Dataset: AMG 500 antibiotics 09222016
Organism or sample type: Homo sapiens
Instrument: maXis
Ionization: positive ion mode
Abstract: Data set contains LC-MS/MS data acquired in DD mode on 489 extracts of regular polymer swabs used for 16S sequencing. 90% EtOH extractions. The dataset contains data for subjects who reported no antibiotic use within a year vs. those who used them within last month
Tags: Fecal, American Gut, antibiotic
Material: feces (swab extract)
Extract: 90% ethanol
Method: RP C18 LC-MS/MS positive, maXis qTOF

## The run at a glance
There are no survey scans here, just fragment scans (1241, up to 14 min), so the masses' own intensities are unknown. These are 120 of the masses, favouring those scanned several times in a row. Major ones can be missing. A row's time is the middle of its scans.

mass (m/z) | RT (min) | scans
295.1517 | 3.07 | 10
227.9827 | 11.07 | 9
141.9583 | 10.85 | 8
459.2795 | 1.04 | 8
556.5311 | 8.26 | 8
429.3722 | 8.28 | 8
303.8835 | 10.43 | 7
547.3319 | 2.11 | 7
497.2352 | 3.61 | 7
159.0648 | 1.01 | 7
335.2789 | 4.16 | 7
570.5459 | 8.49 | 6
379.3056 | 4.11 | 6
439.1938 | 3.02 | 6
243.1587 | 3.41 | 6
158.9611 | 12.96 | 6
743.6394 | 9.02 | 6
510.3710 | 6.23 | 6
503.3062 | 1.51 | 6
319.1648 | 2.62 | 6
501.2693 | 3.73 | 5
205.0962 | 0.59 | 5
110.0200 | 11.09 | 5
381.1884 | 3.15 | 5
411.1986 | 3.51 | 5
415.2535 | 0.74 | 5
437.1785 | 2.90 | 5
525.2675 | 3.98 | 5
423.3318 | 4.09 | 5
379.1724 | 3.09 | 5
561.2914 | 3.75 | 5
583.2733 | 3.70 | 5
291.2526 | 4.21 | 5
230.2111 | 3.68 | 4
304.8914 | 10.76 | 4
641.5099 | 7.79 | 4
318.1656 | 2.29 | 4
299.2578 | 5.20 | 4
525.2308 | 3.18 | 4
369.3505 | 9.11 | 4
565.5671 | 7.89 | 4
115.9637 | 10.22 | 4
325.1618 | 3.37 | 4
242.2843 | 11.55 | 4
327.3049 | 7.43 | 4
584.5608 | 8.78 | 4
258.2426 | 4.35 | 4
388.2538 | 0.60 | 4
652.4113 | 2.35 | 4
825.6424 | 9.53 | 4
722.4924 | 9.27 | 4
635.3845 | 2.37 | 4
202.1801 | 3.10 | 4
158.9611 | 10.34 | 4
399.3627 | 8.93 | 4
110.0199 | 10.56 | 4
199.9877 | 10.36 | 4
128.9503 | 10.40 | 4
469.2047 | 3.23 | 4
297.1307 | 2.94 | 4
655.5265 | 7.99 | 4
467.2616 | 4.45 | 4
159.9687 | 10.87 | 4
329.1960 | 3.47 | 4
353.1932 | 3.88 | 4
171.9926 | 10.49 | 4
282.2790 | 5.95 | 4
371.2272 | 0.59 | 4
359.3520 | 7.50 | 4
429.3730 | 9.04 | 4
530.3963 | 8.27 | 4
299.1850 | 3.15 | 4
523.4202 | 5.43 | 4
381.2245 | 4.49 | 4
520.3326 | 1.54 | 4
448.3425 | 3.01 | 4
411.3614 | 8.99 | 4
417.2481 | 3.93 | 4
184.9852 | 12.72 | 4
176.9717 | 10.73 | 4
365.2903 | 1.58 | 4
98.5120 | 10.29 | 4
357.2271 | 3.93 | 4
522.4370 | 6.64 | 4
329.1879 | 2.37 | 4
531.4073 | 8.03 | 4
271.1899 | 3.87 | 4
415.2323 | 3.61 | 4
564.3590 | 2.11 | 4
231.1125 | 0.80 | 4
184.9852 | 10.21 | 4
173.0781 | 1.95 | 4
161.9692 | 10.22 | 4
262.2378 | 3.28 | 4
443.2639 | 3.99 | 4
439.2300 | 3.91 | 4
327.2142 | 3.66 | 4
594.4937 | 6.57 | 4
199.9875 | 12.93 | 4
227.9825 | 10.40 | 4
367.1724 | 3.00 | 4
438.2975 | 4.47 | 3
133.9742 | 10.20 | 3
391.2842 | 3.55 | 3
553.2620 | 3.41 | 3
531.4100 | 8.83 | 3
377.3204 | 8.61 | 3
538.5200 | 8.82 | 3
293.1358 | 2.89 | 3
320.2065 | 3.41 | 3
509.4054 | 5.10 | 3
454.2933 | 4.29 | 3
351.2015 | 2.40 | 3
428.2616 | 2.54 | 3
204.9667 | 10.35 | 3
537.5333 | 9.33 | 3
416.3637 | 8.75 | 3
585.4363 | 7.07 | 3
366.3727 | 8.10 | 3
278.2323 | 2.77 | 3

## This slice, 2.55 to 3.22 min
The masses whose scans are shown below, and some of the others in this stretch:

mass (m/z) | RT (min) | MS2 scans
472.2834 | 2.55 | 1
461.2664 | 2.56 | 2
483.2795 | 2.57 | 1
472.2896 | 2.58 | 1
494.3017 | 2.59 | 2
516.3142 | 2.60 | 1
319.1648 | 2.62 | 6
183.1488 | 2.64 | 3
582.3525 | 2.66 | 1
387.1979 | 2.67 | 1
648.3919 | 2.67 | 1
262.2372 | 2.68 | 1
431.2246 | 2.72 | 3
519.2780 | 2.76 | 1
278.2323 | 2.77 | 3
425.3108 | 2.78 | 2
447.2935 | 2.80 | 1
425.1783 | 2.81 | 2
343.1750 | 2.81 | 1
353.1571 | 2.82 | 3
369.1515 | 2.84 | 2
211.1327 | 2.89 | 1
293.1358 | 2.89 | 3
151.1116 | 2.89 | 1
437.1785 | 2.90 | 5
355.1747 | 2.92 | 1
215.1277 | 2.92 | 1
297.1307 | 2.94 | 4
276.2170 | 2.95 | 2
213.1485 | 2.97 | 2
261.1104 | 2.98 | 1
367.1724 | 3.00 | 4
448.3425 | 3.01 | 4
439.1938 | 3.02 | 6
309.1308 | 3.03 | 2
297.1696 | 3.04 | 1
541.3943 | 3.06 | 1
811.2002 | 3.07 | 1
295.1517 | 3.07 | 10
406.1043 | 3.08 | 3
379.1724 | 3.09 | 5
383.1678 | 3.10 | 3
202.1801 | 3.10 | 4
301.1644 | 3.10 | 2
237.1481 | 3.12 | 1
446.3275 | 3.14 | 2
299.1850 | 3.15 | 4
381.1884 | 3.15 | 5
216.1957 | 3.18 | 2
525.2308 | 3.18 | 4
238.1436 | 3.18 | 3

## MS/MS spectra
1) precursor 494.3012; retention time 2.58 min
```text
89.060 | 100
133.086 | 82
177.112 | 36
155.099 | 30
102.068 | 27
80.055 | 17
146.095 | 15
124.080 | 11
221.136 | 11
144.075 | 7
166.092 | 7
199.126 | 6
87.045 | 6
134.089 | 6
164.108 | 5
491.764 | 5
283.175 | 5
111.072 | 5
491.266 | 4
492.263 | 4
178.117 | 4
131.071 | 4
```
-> Fragments with one fitting formula: 164.108 C10H14NO+, 144.075 C5H10N3O2+, 89.060 C4H9O2+, 87.045 C4H7O2+. Commonly read as 89.060 (polyethylene glycol unit), though other structures fit. No confident formula. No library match.

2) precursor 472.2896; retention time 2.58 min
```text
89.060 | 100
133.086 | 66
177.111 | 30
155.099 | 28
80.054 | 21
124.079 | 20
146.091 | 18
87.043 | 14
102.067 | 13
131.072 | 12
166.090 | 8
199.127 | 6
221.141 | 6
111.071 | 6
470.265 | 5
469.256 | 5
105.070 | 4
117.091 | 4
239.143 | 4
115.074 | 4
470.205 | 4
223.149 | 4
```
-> Fragments with one fitting formula: 146.091 C5H12N3O2+, 133.086 C6H13O3+, 89.060 C4H9O2+, 87.043 C4H7O2+. Commonly read as 133.086 (polyethylene glycol unit), 89.060 (polyethylene glycol unit), though other structures fit. No confident formula. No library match.

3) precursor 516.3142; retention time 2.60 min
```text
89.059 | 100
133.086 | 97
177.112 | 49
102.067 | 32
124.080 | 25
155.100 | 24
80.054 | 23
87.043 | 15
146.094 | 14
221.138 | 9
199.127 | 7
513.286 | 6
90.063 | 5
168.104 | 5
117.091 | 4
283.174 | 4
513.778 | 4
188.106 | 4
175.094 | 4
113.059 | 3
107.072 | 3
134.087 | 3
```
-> Fragments with one fitting formula: 133.086 C6H13O3+, 89.059 C4H9O2+, 87.043 C4H7O2+. Commonly read as 133.086 (polyethylene glycol unit), 89.059 (polyethylene glycol unit), though other structures fit. No confident formula. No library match.

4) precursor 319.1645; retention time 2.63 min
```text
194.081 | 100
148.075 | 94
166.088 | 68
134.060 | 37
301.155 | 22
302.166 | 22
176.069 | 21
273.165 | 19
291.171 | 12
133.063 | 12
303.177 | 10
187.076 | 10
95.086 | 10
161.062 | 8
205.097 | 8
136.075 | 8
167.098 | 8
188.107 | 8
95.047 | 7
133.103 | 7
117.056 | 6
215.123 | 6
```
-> C17H23N2O4+; most likely C17H22N2O4 as [M+H]+. No structure assigned. This scan alone may not settle the call.
Chance of each structure for C17H22N2O4 [M+H]+:
CCc1c(Cc2[nH]c(C(=O)O)c(C)c2CC)[nH]c(C(=O)O)c1C 19%
CCc1c(Cc2[nH]c(C(=O)O)c(CC)c2C)[nH]c(C(=O)O)c1C 4%
none of these 77%
Peaks:
301.155 C17H21N2O3+
291.171 C16H23N2O3+
205.097 C11H13N2O2+
194.081 C10H12NO3+
188.107 C12H14NO+
187.076 C12H11O2+
176.069 C10H10NO2+
148.075 C9H10NO+
136.075 C8H10NO+
134.060 C8H8NO+
133.063 C9H9O+
95.086 C7H11+

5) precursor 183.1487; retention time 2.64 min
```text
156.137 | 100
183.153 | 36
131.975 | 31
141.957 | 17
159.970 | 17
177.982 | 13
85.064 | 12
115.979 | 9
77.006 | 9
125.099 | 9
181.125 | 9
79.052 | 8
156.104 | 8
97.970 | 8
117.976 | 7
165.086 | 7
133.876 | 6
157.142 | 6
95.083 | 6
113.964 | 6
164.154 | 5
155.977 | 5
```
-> The ion is C10H19N2O+. This scan alone may not settle the call. Much of the strong signal is not assigned to this ion.

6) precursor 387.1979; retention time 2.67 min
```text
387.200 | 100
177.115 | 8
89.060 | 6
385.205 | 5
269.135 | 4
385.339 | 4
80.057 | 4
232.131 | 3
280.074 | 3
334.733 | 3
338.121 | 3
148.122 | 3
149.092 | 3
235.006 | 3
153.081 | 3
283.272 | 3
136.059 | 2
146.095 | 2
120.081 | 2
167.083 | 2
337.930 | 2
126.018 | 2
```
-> Fragments with one fitting formula: 146.095 C10H12N+, 126.018 C5H4NO3+, 120.081 C8H10N+, 89.060 C4H9O2+. Commonly read as 120.081 (phenylalanine immonium), 89.060 (polyethylene glycol unit), though other structures fit. No confident formula. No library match.

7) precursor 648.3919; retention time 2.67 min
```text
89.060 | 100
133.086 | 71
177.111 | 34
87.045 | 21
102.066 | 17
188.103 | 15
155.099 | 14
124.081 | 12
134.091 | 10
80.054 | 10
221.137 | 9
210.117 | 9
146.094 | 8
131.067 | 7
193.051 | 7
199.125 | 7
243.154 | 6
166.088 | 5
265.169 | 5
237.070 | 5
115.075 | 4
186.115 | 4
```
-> Fragments with one fitting formula: 89.060 C4H9O2+, 87.045 C4H7O2+. Commonly read as 89.060 (polyethylene glycol unit), though other structures fit. No confident formula. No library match.

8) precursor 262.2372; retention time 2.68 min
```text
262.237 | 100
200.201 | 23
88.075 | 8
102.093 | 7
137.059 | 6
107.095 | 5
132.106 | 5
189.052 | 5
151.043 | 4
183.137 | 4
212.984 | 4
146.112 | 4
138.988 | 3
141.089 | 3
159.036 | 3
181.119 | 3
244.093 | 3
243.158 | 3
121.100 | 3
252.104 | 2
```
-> Best ion formula, uncertain: C14H32NO3+. This scan alone may not settle the call.

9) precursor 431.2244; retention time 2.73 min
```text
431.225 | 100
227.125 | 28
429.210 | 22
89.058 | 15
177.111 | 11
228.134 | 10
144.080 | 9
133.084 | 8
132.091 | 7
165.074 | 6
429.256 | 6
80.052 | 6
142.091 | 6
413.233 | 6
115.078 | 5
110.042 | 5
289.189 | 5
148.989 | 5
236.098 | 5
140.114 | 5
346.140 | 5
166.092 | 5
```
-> Best ion formula, uncertain: C19H36NaO9+. Another ion of the same compound would help confirm this.

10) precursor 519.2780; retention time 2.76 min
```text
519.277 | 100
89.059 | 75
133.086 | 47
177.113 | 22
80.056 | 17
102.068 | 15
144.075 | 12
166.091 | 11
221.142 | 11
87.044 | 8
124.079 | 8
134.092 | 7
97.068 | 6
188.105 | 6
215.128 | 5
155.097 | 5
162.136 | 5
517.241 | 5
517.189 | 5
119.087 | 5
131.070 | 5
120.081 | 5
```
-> Fragments with one fitting formula: 133.086 C6H13O3+, 131.070 C6H11O3+, 120.081 C8H10N+, 89.059 C4H9O2+, 87.044 C4H7O2+. Commonly read as 133.086 (polyethylene glycol unit), 89.059 (polyethylene glycol unit), though other structures fit. No confident formula. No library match.

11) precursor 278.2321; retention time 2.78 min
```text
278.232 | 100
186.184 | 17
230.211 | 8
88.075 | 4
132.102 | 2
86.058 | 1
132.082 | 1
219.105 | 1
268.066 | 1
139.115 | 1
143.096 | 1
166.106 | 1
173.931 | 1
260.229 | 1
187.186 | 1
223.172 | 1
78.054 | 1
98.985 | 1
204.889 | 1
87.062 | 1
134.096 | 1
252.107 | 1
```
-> Best ion formula, uncertain: C14H32NO4+.
Peaks:
278.232 precursor
230.211 C13H28NO2+
186.184 C11H24NO+
166.106 C6H16NO4+
134.096 C9H12N+
132.102 C6H14NO2+
88.075 C4H10NO+
78.054 C2H8NO2+

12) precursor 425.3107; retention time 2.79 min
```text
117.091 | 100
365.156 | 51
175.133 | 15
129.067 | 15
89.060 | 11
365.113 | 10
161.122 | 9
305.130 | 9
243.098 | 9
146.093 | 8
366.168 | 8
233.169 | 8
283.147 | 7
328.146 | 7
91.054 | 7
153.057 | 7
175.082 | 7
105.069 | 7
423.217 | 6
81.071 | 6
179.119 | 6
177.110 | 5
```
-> [M+H]+ of C21H44O8; best candidate, uncertain: PPG (7), CC(O)COC(C)COC(C)COC(C)COC(C)COC(C)COC(C)CO. Class: Organooxygen compounds.
Chance of each structure for C21H44O8 [M+H]+:
PPG (7), CC(O)COC(C)COC(C)COC(C)COC(C)COC(C)COC(C)CO 53%
CC(O)COCC(C)OCC(C)OCC(C)OCC(C)OCC(C)OCC(C)O 9%
none of these 38%
Peaks:
175.133 C9H19O3+
117.091 C6H13O2+
105.069 C8H9+
91.054 C7H7+
89.060 C4H9O2+

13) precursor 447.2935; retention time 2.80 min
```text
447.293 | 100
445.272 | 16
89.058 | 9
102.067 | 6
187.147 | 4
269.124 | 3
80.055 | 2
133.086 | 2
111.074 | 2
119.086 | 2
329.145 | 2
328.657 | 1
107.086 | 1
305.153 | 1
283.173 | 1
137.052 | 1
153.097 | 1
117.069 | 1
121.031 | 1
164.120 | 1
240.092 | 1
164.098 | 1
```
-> Appears at about the same time as scan 12, and the two masses fit one molecule, C21H44O8, as [M+H]+ there and [M+Na]+ here. That would make the ion C21H44NaO8+.

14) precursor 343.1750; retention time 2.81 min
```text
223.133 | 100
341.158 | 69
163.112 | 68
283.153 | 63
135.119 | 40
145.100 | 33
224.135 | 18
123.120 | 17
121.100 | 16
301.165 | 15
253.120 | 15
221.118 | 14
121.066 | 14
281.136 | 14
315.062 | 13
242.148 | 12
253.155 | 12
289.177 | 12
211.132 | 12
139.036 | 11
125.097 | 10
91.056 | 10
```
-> Best ion formula, uncertain: C17H27O7+.
Chance of each structure for C17H26O7 [M+H]+:
CCC(C)C(OC(C)=O)C1OC(C(=O)OC)=CC(OC(C)=O)C1C 5%
CC(=O)OCC1OC(CC=C(C)C)CC(OC(C)=O)C1OC(C)=O 5%
none of these 90%
Peaks:
301.165 C15H25O6+
283.153 C15H23O5+
281.136 C15H21O5+
223.133 C13H19O3+
221.118 C13H17O3+
211.132 C12H19O3+
163.112 C11H15O+
145.100 C11H13+
121.100 C9H13+

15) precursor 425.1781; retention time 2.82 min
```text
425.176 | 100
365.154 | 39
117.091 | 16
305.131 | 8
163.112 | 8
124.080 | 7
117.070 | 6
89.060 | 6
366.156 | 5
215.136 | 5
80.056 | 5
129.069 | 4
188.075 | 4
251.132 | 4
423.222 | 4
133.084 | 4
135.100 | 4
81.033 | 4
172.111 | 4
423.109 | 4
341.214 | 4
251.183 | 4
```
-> Fragments with one fitting formula: 172.111 C12H14N+, 129.069 C10H9+, 117.091 C6H13O2+, 117.070 C9H9+, 89.060 C4H9O2+. Commonly read as 89.060 (polyethylene glycol unit), though other structures fit. No confident formula. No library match.

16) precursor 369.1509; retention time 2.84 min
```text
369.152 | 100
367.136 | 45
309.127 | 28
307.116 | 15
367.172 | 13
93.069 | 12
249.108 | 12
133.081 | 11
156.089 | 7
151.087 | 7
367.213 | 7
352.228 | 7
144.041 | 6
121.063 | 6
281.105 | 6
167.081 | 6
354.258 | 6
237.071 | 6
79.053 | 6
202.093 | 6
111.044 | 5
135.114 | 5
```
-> Best ion formula, uncertain: C16H26NaO8+. This scan alone may not settle the call.

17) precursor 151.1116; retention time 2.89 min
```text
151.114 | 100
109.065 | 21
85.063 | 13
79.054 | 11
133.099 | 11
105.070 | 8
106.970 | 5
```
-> Precursor loses C3H6 to 109.065, C2H6O to 105.070. Fragments with one fitting formula: 105.070 C8H9+, 79.054 C6H7+. No confident formula. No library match.

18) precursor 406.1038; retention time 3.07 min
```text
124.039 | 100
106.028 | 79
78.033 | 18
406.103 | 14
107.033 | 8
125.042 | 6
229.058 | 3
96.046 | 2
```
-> Candidate ion formulas, none certain: C16H19F3N3O4S+, score 0.69; C21H16N3O6+, score 0.27. Top candidate: [M+H]+ of C16H18F3N3O4S. Assuming C16H19F3N3O4S+: peaks explained: 124.039 C6H6NO2+, 106.028 C6H4NO+, 78.033 C5H4N+. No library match.

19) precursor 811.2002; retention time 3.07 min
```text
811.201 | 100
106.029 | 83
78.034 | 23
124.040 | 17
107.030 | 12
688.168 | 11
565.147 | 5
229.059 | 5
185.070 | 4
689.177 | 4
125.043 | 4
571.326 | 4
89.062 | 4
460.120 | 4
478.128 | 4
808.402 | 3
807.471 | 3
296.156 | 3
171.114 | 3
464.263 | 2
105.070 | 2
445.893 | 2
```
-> Likely inositol hexanicotinate, O=C(OC1C(OC(=O)c2cccnc2)C(OC(=O)c2cccnc2)C(OC(=O)c2cccnc2)C(OC(=O)c2cccnc2)C1OC(=O)c1cccnc1)c1cccnc1 (C42H30N6O12, [M+H]+). Class: Carboxylic acids and derivatives.
Chance of each structure for C42H30N6O12 [M+H]+:
inositol hexanicotinate, O=C(OC1C(OC(=O)c2cccnc2)C(OC(=O)c2cccnc2)C(OC(=O)c2cccnc2)C(OC(=O)c2cccnc2)C1OC(=O)c1cccnc1)c1cccnc1 77%
none of these 23%
Peaks:
811.201 precursor
185.070 C11H9N2O+
106.029 C6H4NO+ (piece *C(=O)c1cccnc1)
78.034 C5H4N+ (piece *c1cccnc1)

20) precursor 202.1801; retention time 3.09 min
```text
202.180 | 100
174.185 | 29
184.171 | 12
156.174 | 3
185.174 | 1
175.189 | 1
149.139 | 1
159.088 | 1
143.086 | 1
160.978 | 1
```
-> C11H24NO2+; most likely C11H23NO2 as [M+H]+. No structure assigned. This scan alone may not settle the call.
Peaks:
202.180 precursor
174.185 C10H24NO+
156.174 C10H22N+

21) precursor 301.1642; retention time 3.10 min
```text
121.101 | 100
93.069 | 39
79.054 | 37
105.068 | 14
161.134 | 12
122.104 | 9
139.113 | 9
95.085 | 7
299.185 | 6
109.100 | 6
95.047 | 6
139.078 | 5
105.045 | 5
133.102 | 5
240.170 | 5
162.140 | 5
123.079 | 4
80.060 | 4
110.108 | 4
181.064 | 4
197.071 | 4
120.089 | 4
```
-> C15H25O6+; most likely C15H24O6 as [M+H]+. No structure assigned.
Peaks:
133.102 C10H13+
121.101 C9H13+
109.100 C8H13+
95.085 C7H11+
93.069 C7H9+
79.054 C6H7+

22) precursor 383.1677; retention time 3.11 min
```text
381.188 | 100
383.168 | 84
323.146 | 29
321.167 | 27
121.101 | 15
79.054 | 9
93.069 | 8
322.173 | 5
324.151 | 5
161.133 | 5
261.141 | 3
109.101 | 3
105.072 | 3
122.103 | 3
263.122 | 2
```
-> C17H28NaO8+; most likely C17H28O8 as [M+Na]+. No structure assigned.

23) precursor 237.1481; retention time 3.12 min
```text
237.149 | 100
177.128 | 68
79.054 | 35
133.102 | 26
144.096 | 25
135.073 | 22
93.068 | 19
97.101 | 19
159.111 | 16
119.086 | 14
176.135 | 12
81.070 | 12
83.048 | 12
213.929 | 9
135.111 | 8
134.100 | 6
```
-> The ion is C14H21O3+.

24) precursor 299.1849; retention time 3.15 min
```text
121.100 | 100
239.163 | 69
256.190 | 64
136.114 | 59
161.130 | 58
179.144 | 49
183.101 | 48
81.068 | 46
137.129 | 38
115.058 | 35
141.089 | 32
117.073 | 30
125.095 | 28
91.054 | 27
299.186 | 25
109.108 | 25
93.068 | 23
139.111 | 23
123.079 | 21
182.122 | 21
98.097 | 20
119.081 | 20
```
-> Best ion formula, uncertain: C16H27O5+. This scan alone may not settle the call. Much of the strong signal is not assigned to this ion.

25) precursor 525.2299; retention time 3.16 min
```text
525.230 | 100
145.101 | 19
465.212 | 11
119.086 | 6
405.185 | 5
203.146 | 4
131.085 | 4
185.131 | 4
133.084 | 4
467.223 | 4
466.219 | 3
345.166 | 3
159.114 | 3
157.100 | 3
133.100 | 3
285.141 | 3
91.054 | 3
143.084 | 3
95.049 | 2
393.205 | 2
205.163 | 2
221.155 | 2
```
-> C24H38NaO11+; most likely C24H38O11 as [M+Na]+. No structure assigned.
Peaks:
525.230 precursor
467.223 C22H36NaO9+
465.212 C24H33O9+
405.185 C20H30NaO7+
345.166 C18H26NaO5+
185.131 C14H17+
145.101 C11H13+
133.100 C10H13+
131.085 C10H11+
95.049 C6H7O+
91.054 C7H7+

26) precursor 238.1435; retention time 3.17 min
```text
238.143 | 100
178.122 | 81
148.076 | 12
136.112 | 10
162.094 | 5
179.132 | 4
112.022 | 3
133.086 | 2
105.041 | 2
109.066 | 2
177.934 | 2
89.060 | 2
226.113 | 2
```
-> C13H20NO3+; most likely C13H19NO3 as [M+H]+. No structure assigned.
Peaks:
238.143 precursor
178.122 C11H16NO+
148.076 C9H10NO+
136.112 C9H14N+

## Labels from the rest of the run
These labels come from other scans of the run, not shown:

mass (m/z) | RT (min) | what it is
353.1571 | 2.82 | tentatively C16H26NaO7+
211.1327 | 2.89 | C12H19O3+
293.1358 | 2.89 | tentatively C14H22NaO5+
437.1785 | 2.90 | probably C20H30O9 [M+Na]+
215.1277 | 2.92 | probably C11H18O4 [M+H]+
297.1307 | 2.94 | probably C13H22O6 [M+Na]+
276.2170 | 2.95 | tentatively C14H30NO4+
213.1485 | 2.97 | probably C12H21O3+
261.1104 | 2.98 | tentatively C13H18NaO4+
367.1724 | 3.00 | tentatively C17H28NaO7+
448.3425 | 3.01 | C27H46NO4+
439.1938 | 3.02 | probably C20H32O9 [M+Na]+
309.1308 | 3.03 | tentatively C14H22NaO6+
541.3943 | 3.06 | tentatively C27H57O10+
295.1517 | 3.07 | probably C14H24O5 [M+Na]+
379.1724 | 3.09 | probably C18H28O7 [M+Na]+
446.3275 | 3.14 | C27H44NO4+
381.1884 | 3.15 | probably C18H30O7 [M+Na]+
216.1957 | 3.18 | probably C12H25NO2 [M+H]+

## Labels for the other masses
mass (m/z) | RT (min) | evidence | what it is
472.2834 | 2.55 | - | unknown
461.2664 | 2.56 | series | likely a PEG-type polymer or detergent, one of a series with steps of C2H4O
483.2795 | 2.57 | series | likely a PEG-type polymer or detergent, one of a series with steps of C2H4O
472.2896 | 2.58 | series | likely a PEG-type polymer or detergent, one of a series with steps of C2H4O
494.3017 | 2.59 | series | likely a PEG-type polymer or detergent, one of a series with steps of C2H4O
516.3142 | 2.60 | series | likely a PEG-type polymer or detergent, one of a series with steps of C2H4O
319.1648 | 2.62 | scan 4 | probably C17H22N2O4 [M+H]+
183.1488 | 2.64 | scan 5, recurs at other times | probably C10H19N2O+ (the spectrum may be mixed) (perhaps background, or a peak's tail)
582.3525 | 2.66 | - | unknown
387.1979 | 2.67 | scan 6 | unknown
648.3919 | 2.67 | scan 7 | unknown
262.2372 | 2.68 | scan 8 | tentatively C14H32NO3+
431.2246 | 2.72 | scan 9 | tentatively C19H36NaO9+
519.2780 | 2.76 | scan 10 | unknown
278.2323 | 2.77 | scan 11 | tentatively C14H32NO4+
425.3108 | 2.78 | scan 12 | tentatively PPG (7), C21H44O8 [M+H]+, usually a lab contaminant
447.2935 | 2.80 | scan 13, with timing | probably [M+Na]+ of the molecule that gives 425.3108 (tentatively PPG (7)), usually a lab contaminant
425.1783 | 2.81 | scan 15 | unknown
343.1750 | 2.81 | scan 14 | tentatively C17H27O7+
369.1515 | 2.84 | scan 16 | tentatively C16H26NaO8+
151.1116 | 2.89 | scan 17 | unknown
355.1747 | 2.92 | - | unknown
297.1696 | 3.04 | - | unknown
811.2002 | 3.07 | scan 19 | likely inositol hexanicotinate, C42H30N6O12 [M+H]+
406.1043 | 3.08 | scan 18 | unknown
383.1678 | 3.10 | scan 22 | probably C17H28O8 [M+Na]+
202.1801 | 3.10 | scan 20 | probably C11H23NO2 [M+H]+
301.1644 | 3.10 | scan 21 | probably C15H24O6 [M+H]+
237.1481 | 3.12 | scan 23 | probably C14H21O3+
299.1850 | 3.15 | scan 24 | tentatively C16H27O5+ (the spectrum may be mixed)
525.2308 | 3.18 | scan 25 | probably C24H38O11 [M+Na]+
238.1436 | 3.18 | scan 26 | probably C13H19NO3 [M+H]+

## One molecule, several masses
- At 2.78 min, 2 masses probably come from one molecule, tentatively PPG (7) (C21H44O8), usually a lab contaminant: 425.3108 [M+H]+ and 447.2935 [M+Na]+.